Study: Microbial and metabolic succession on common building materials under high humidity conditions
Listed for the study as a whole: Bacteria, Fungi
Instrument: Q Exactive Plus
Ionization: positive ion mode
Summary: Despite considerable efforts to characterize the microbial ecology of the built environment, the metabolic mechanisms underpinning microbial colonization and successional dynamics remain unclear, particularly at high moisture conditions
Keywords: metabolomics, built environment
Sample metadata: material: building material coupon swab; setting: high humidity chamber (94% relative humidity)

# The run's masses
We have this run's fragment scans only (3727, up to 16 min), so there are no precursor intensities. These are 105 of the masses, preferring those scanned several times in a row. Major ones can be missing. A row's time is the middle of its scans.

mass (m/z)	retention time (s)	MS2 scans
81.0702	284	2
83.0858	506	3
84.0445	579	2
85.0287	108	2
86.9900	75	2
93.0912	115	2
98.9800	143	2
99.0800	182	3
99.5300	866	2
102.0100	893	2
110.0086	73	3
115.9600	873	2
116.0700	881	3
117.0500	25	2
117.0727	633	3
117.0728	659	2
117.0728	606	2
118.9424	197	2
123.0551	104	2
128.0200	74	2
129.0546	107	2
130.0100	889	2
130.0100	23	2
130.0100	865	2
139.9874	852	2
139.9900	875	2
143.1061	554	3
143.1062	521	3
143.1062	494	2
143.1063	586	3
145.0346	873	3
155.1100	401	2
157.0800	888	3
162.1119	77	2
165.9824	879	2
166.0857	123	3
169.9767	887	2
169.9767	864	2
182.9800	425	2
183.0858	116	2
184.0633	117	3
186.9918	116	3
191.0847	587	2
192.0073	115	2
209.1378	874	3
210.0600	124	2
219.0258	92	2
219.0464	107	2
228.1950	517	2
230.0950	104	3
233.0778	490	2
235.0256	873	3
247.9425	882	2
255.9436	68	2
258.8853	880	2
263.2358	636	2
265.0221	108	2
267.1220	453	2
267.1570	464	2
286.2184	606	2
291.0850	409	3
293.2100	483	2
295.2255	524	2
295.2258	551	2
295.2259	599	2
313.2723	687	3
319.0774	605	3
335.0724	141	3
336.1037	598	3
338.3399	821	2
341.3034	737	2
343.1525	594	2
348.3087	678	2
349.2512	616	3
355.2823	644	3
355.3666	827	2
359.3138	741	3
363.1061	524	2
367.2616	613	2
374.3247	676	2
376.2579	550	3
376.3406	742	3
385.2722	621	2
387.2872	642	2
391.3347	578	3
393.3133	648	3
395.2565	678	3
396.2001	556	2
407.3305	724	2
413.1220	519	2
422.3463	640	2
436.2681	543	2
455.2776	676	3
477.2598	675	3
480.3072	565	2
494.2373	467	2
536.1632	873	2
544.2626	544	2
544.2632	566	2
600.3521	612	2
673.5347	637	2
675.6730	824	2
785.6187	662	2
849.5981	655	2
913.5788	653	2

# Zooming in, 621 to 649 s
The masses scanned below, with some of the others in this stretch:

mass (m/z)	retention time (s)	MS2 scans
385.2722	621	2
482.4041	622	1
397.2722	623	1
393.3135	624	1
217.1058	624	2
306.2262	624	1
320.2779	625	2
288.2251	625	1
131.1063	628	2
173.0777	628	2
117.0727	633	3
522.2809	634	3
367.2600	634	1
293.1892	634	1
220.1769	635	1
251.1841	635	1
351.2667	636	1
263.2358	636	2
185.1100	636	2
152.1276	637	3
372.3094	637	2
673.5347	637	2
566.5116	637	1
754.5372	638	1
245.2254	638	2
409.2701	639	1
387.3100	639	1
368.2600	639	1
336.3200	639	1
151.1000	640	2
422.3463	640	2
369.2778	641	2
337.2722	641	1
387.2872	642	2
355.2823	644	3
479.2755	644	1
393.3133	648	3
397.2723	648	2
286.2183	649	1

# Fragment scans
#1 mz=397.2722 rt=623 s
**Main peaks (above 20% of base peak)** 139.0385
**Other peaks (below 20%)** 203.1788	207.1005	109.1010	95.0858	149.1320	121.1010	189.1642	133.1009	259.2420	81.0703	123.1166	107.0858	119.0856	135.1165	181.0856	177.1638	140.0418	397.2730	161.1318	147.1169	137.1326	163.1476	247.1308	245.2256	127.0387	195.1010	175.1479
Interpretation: The ion is C26H37O3+. Confidence 1.00.
Peak assignments:
81.0703 C6H9+
95.0858 C7H11+
107.0858 C8H11+
109.1010 C8H13+
119.0856 C9H11+
121.1010 C9H13+
123.1166 C9H15+
133.1009 C10H13+
135.1165 C10H15+
139.0385 C7H7O3+
149.1320 C11H17+
177.1638 C13H21+
181.0856 C10H13O3+
189.1642 C14H21+
203.1788 C15H23+
207.1005 C12H15O3+
259.2420 C19H31+
397.2730 C26H37O3+ precursor

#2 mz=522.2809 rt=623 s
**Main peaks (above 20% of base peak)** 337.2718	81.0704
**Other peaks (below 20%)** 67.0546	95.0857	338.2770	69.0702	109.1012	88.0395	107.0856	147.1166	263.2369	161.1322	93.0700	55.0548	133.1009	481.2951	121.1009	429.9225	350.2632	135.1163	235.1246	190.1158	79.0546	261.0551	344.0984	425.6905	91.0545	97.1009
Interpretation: The ion is C24H45NO9P+. Confidence 0.99.
Peak assignments:
67.0546 C5H7+
69.0702 C5H9+
81.0704 C6H9+
88.0395 C3H6NO2+
95.0857 C7H11+
107.0856 C8H11+
109.1012 C8H13+
337.2718 C21H37O3+

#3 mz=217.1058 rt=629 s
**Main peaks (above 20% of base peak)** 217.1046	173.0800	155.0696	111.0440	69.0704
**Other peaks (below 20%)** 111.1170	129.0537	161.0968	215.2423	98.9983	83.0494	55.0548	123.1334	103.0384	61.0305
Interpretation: Tentative formulas, best first: C10H17O5+, score 0.85. The first would be C10H16O5 as [M+H]+. Under C10H17O5+: assigned ions: 173.0800 C8H13O4+, 155.0696 C8H11O3+, 129.0537 C6H9O3+, 111.1170 C8H15+, 111.0440 C6H7O2+, 103.0384 C4H7O3+, 83.0494 C5H7O+, 69.0704 C5H9+, 55.0548 C4H7+.

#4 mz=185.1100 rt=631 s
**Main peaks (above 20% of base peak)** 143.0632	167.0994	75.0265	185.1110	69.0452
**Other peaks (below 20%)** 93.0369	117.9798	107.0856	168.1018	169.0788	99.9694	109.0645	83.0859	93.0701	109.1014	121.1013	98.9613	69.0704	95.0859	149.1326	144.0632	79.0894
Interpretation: Mass differences fit H2O to 167.0994, C3H6 to 143.0632. Low-mass fragments fit 107.0856 C8H11+, 69.0452 C3H5N2+.

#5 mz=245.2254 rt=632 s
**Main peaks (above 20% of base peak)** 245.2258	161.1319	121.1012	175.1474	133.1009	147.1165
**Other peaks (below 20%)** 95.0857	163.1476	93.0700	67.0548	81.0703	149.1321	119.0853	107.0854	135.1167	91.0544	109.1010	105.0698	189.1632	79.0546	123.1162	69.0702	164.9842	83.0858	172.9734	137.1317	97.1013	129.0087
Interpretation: The ion is C18H29+. Confidence 1.00.
Peak assignments:
67.0548 C5H7+
69.0702 C5H9+
79.0546 C6H7+
81.0703 C6H9+
83.0858 C6H11+
91.0544 C7H7+
93.0700 C7H9+
95.0857 C7H11+
97.1013 C7H13+
105.0698 C8H9+
107.0854 C8H11+
109.1010 C8H13+
119.0853 C9H11+
121.1012 C9H13+
123.1162 C9H15+
133.1009 C10H13+
135.1167 C10H15+
137.1317 C10H17+
147.1165 C11H15+ (loss of C7H14)
149.1321 C11H17+ (loss of C7H12)
161.1319 C12H17+ (loss of C6H12)
163.1476 C12H19+ (loss of C6H10)
175.1474 C13H19+ (loss of C5H10)
189.1632 C14H21+ (loss of C4H8)
245.2258 C18H29+ precursor

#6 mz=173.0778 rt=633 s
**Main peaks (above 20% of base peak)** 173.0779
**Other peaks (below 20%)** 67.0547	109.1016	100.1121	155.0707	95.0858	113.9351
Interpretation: The ion is C6H14NaO4+. Another ion of the same compound would help confirm this.

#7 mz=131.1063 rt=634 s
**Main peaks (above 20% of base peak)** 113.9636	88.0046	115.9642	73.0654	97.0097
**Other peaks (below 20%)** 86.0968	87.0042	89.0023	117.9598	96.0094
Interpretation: Low-mass fragments fit 86.0968 C5H12N+, 73.0654 C4H9O+.

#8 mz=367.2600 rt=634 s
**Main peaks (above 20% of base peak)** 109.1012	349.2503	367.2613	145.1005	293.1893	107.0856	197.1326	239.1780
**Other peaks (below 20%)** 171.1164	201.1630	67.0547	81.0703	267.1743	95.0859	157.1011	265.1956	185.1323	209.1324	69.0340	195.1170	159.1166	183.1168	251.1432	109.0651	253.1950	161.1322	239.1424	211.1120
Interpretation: The ion is C25H35O2+. Confidence 1.00. Class: Prenol lipids.
Peak assignments:
67.0547 C5H7+
69.0340 C4H5O+
81.0703 C6H9+
95.0859 C7H11+
107.0856 C8H11+
109.0651 C7H9O+
109.1012 C8H13+
145.1005 C11H13+
157.1011 C12H13+
159.1166 C12H15+
161.1322 C12H17+
171.1164 C13H15+
183.1168 C14H15+
185.1323 C14H17+
195.1170 C15H15+
197.1326 C15H17+
201.1630 C15H21+
209.1324 C16H17+
211.1120 C15H15O+
239.1424 C17H19O+
239.1780 C18H23+
251.1432 C18H19O+
253.1950 C19H25+
265.1956 C20H25+
267.1743 C19H23O+
293.1893 C21H25O+ (loss of C4H10O)
349.2503 C25H33O+ (loss of H2O)
367.2613 C25H35O2+ precursor

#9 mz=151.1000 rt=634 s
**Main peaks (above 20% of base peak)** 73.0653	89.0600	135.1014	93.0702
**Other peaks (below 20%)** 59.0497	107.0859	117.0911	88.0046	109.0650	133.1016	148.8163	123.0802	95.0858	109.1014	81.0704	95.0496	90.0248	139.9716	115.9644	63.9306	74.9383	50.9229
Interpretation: Low-mass fragments fit 109.0650 C7H9O+, 107.0859 C8H11+, 93.0702 C7H9+.

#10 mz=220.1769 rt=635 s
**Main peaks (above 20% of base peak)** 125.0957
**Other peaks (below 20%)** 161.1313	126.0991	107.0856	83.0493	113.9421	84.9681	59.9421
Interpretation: Likely formula C15H22O ([M+H]+, ion C15H23O+). The selected precursor is its M+1 isotope peak. Confidence 0.78.

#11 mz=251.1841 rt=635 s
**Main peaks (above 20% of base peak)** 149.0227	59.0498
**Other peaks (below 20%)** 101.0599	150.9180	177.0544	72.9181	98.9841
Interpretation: Low-mass fragments fit 59.0498 C3H7O+.

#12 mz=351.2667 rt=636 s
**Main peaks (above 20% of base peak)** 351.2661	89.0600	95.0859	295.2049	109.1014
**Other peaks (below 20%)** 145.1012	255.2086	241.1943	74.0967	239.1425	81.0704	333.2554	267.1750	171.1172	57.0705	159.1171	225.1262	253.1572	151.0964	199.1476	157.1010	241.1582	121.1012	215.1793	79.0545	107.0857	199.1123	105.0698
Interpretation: Best ion formula, uncertain: C25H35O+. Confidence 0.83.
Peak assignments:
57.0705 C4H9+
79.0545 C6H7+
81.0704 C6H9+
95.0859 C7H11+
105.0698 C8H9+
107.0857 C8H11+
109.1014 C8H13+
121.1012 C9H13+
145.1012 C11H13+
157.1010 C12H13+
159.1171 C12H15+
171.1172 C13H15+
199.1123 C14H15O+
199.1476 C15H19+
215.1793 C16H23+
225.1262 C16H17O+
239.1425 C17H19O+
241.1582 C17H21O+
241.1943 C18H25+
253.1572 C18H21O+ (loss of C7H14)
267.1750 C19H23O+ (loss of C6H12)
295.2049 C21H27O+ (loss of C4H8)
333.2554 C25H33+ (loss of H2O)
351.2661 C25H35O+ precursor

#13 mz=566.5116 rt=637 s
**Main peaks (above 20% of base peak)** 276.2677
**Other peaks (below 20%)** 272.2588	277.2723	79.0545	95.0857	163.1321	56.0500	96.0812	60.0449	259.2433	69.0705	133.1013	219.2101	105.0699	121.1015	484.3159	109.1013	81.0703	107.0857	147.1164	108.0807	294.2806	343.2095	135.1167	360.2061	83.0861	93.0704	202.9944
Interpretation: Best ion formula, uncertain: C35H68NO4+. Confidence 0.80.
Peak assignments:
56.0500 C3H6N+
60.0449 C2H6NO+
79.0545 C6H7+
95.0857 C7H11+
96.0812 C6H10N+
163.1321 C8H19O3+
259.2433 C19H31+
272.2588 C16H34NO2+
276.2677 C19H34N+

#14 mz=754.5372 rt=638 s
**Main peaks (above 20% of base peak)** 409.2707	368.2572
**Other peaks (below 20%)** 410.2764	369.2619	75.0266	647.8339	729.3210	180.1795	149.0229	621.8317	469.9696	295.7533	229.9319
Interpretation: Tentative formulas, best first: C42H77NO8P+, score 0.65. The first would be C42H76NO8P as [M+H]+.

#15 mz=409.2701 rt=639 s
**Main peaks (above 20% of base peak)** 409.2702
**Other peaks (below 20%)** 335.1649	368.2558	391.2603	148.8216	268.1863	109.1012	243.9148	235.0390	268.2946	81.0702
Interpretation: The ion is C25H38NaO3+. Another ion of the same compound would help confirm this.

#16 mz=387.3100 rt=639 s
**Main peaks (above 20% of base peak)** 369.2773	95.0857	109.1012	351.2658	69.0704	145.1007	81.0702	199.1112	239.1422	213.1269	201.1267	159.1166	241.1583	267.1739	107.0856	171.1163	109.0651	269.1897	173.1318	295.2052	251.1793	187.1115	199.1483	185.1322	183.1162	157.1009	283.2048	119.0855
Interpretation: The ion is C22H43O5+. A better scan would help confirm this. Confidence 0.94.
Peak assignments:
69.0704 C5H9+
81.0702 C6H9+
95.0857 C7H11+
107.0856 C8H11+
109.0651 C7H9O+
109.1012 C8H13+
119.0855 C9H11+
145.1007 C11H13+
157.1009 C12H13+
159.1166 C12H15+
171.1163 C13H15+
173.1318 C13H17+
183.1162 C14H15+
185.1322 C14H17+
187.1115 C13H15O+
199.1483 C15H19+
201.1267 C14H17O+

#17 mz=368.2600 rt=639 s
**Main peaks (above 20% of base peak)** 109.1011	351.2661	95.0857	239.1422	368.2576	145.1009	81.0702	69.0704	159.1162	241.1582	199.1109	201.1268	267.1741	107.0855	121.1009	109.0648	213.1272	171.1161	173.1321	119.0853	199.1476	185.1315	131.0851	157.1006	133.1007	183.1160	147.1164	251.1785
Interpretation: Low-mass fragments fit 173.1321 C13H17+, 159.1162 C12H15+, 157.1006 C12H13+, 147.1164 C11H15+, 145.1009 C11H13+, 133.1007 C10H13+, 131.0851 C10H11+, 121.1009 C9H13+, 119.0853 C9H11+, 109.1011 C8H13+, 107.0855 C8H11+, 95.0857 C7H11+, 81.0702 C6H9+, 69.0704 C5H9+.

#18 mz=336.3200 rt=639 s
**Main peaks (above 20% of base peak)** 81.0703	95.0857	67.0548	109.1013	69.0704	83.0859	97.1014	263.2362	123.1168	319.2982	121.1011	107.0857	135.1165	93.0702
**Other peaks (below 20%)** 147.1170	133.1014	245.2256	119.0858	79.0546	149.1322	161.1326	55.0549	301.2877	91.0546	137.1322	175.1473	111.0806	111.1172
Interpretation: Low-mass fragments fit 135.1165 C10H15+, 133.1014 C10H13+, 123.1168 C9H15+, 121.1011 C9H13+, 119.0858 C9H11+, 111.1172 C8H15+, 111.0806 C7H11O+, 109.1013 C8H13+, 107.0857 C8H11+, 97.1014 C7H13+, 95.0857 C7H11+, 93.0702 C7H9+, 91.0546 C7H7+, 83.0859 C6H11+, 81.0703 C6H9+, 79.0546 C6H7+, 69.0704 C5H9+, 67.0548 C5H7+, 55.0549 C4H7+.

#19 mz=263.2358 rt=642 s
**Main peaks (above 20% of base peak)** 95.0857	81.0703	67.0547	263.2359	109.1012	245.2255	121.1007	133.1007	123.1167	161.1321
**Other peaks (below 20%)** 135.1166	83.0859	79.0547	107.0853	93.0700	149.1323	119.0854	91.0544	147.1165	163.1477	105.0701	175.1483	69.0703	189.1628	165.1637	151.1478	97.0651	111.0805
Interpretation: The ion is C18H31O+. Confidence 1.00.
Peak assignments:
67.0547 C5H7+
69.0703 C5H9+
79.0547 C6H7+
81.0703 C6H9+
83.0859 C6H11+
91.0544 C7H7+
93.0700 C7H9+
95.0857 C7H11+
97.0651 C6H9O+
105.0701 C8H9+
107.0853 C8H11+
109.1012 C8H13+
111.0805 C7H11O+
119.0854 C9H11+
121.1007 C9H13+
123.1167 C9H15+
133.1007 C10H13+
135.1166 C10H15+
147.1165 C11H15+
149.1323 C11H17+
151.1478 C11H19+
161.1321 C12H17+
163.1477 C12H19+
165.1637 C12H21+ (loss of C6H10O)
175.1483 C13H19+ (loss of C5H12O)
189.1628 C14H21+ (loss of C4H10O)
245.2255 C18H29+ (loss of H2O)
263.2359 C18H31O+ precursor

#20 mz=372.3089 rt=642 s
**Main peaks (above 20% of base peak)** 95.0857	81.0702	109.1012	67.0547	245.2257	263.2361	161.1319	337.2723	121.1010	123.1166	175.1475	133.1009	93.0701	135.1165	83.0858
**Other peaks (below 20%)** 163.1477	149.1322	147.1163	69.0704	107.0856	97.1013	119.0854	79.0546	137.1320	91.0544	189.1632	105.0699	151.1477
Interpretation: Lipid MG 18:2 (C21H38O4, [M+NH4]+), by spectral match. The chain is known only by its carbons and double bonds.
Peak assignments:
79.0546 C6H7+
81.0702 C6H9+
83.0858 C6H11+
91.0544 C7H7+
93.0701 C7H9+
95.0857 C7H11+
97.1013 C7H13+
105.0699 C8H9+
107.0856 C8H11+
109.1012 C8H13+
119.0854 C9H11+
121.1010 C9H13+
123.1166 C9H15+
133.1009 C10H13+
135.1165 C10H15+
137.1320 C10H17+
147.1163 C11H15+
149.1322 C11H17+
151.1477 C11H19+
161.1319 C12H17+
163.1477 C12H19+
175.1475 C13H19+
189.1632 C14H21+
245.2257 C18H29+
263.2361 C18H31O+
337.2723 C21H37O3+ (loss of H2O + NH3)

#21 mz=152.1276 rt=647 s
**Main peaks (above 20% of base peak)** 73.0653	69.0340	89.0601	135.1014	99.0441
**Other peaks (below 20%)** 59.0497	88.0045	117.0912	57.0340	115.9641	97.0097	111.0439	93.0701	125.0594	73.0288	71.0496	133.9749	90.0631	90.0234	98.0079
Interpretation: Likely 2-(2-Ethoxyethoxy)ethanol, CCOCCOCCO (C6H14O3, [M+NH4]+). Confidence 0.77.
Peak assignments:
57.0340 C3H5O+
59.0497 C3H7O+
69.0340 C4H5O+
71.0496 C4H7O+
73.0288 C3H5O2+
73.0653 C4H9O+ (piece *CCOCC)
89.0601 C4H9O2+
117.0912 C6H13O2+ (loss of H2O + NH3)
135.1014 C6H15O3+ (loss of NH3)
Candidates for C6H14O3 [M+NH4]+, with the chance of each:
2-(2-Ethoxyethoxy)ethanol, CCOCCOCCO: 0.77
something else: 0.23

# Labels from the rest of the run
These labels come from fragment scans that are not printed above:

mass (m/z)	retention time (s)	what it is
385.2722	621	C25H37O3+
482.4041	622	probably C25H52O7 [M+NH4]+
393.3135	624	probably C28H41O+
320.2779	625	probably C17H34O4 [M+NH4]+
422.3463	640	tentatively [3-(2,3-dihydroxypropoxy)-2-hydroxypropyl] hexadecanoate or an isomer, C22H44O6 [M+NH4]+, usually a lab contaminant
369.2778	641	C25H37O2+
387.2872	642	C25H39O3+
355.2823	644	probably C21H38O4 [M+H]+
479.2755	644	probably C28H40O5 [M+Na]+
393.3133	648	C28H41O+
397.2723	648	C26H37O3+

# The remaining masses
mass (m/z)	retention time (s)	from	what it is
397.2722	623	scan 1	C26H37O3+
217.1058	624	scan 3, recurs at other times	unknown (perhaps background, or a peak's tail)
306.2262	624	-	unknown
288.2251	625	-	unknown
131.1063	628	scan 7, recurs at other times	unknown (perhaps background, or a peak's tail)
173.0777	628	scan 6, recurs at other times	probably C6H14NaO4+ (perhaps background, or a peak's tail)
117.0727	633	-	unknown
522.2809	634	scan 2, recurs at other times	C24H45NO9P+ (perhaps background, or a peak's tail)
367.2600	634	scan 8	C25H35O2+
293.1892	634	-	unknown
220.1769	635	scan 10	perhaps an isotope peak of C15H23O+
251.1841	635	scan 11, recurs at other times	unknown (perhaps background, or a peak's tail)
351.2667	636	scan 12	tentatively C25H35O+
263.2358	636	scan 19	C18H31O+
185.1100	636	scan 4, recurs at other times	unknown (perhaps background, or a peak's tail)
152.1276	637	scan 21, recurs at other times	likely 2-(2-Ethoxyethoxy)ethanol, C6H14O3 [M+NH4]+, usually a lab contaminant (perhaps background, or a peak's tail)
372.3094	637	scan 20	putatively MG 18:2, C21H38O4 [M+NH4]+
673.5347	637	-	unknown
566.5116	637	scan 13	tentatively C35H68NO4+
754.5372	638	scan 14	unknown
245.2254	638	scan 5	C18H29+
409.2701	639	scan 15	probably C25H38NaO3+
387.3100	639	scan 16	probably C22H43O5+
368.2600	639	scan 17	unknown
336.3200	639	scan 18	unknown
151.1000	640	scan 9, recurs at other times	unknown (perhaps background, or a peak's tail)
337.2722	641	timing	probably [M+H-H2O]+ of the molecule that gives 372.3094 (putatively MG 18:2)
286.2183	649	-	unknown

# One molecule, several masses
- At 637 s, 2 masses probably come from one molecule, putatively MG 18:2 (C21H38O4): 372.3094 [M+NH4]+ and 337.2722 [M+H-H2O]+.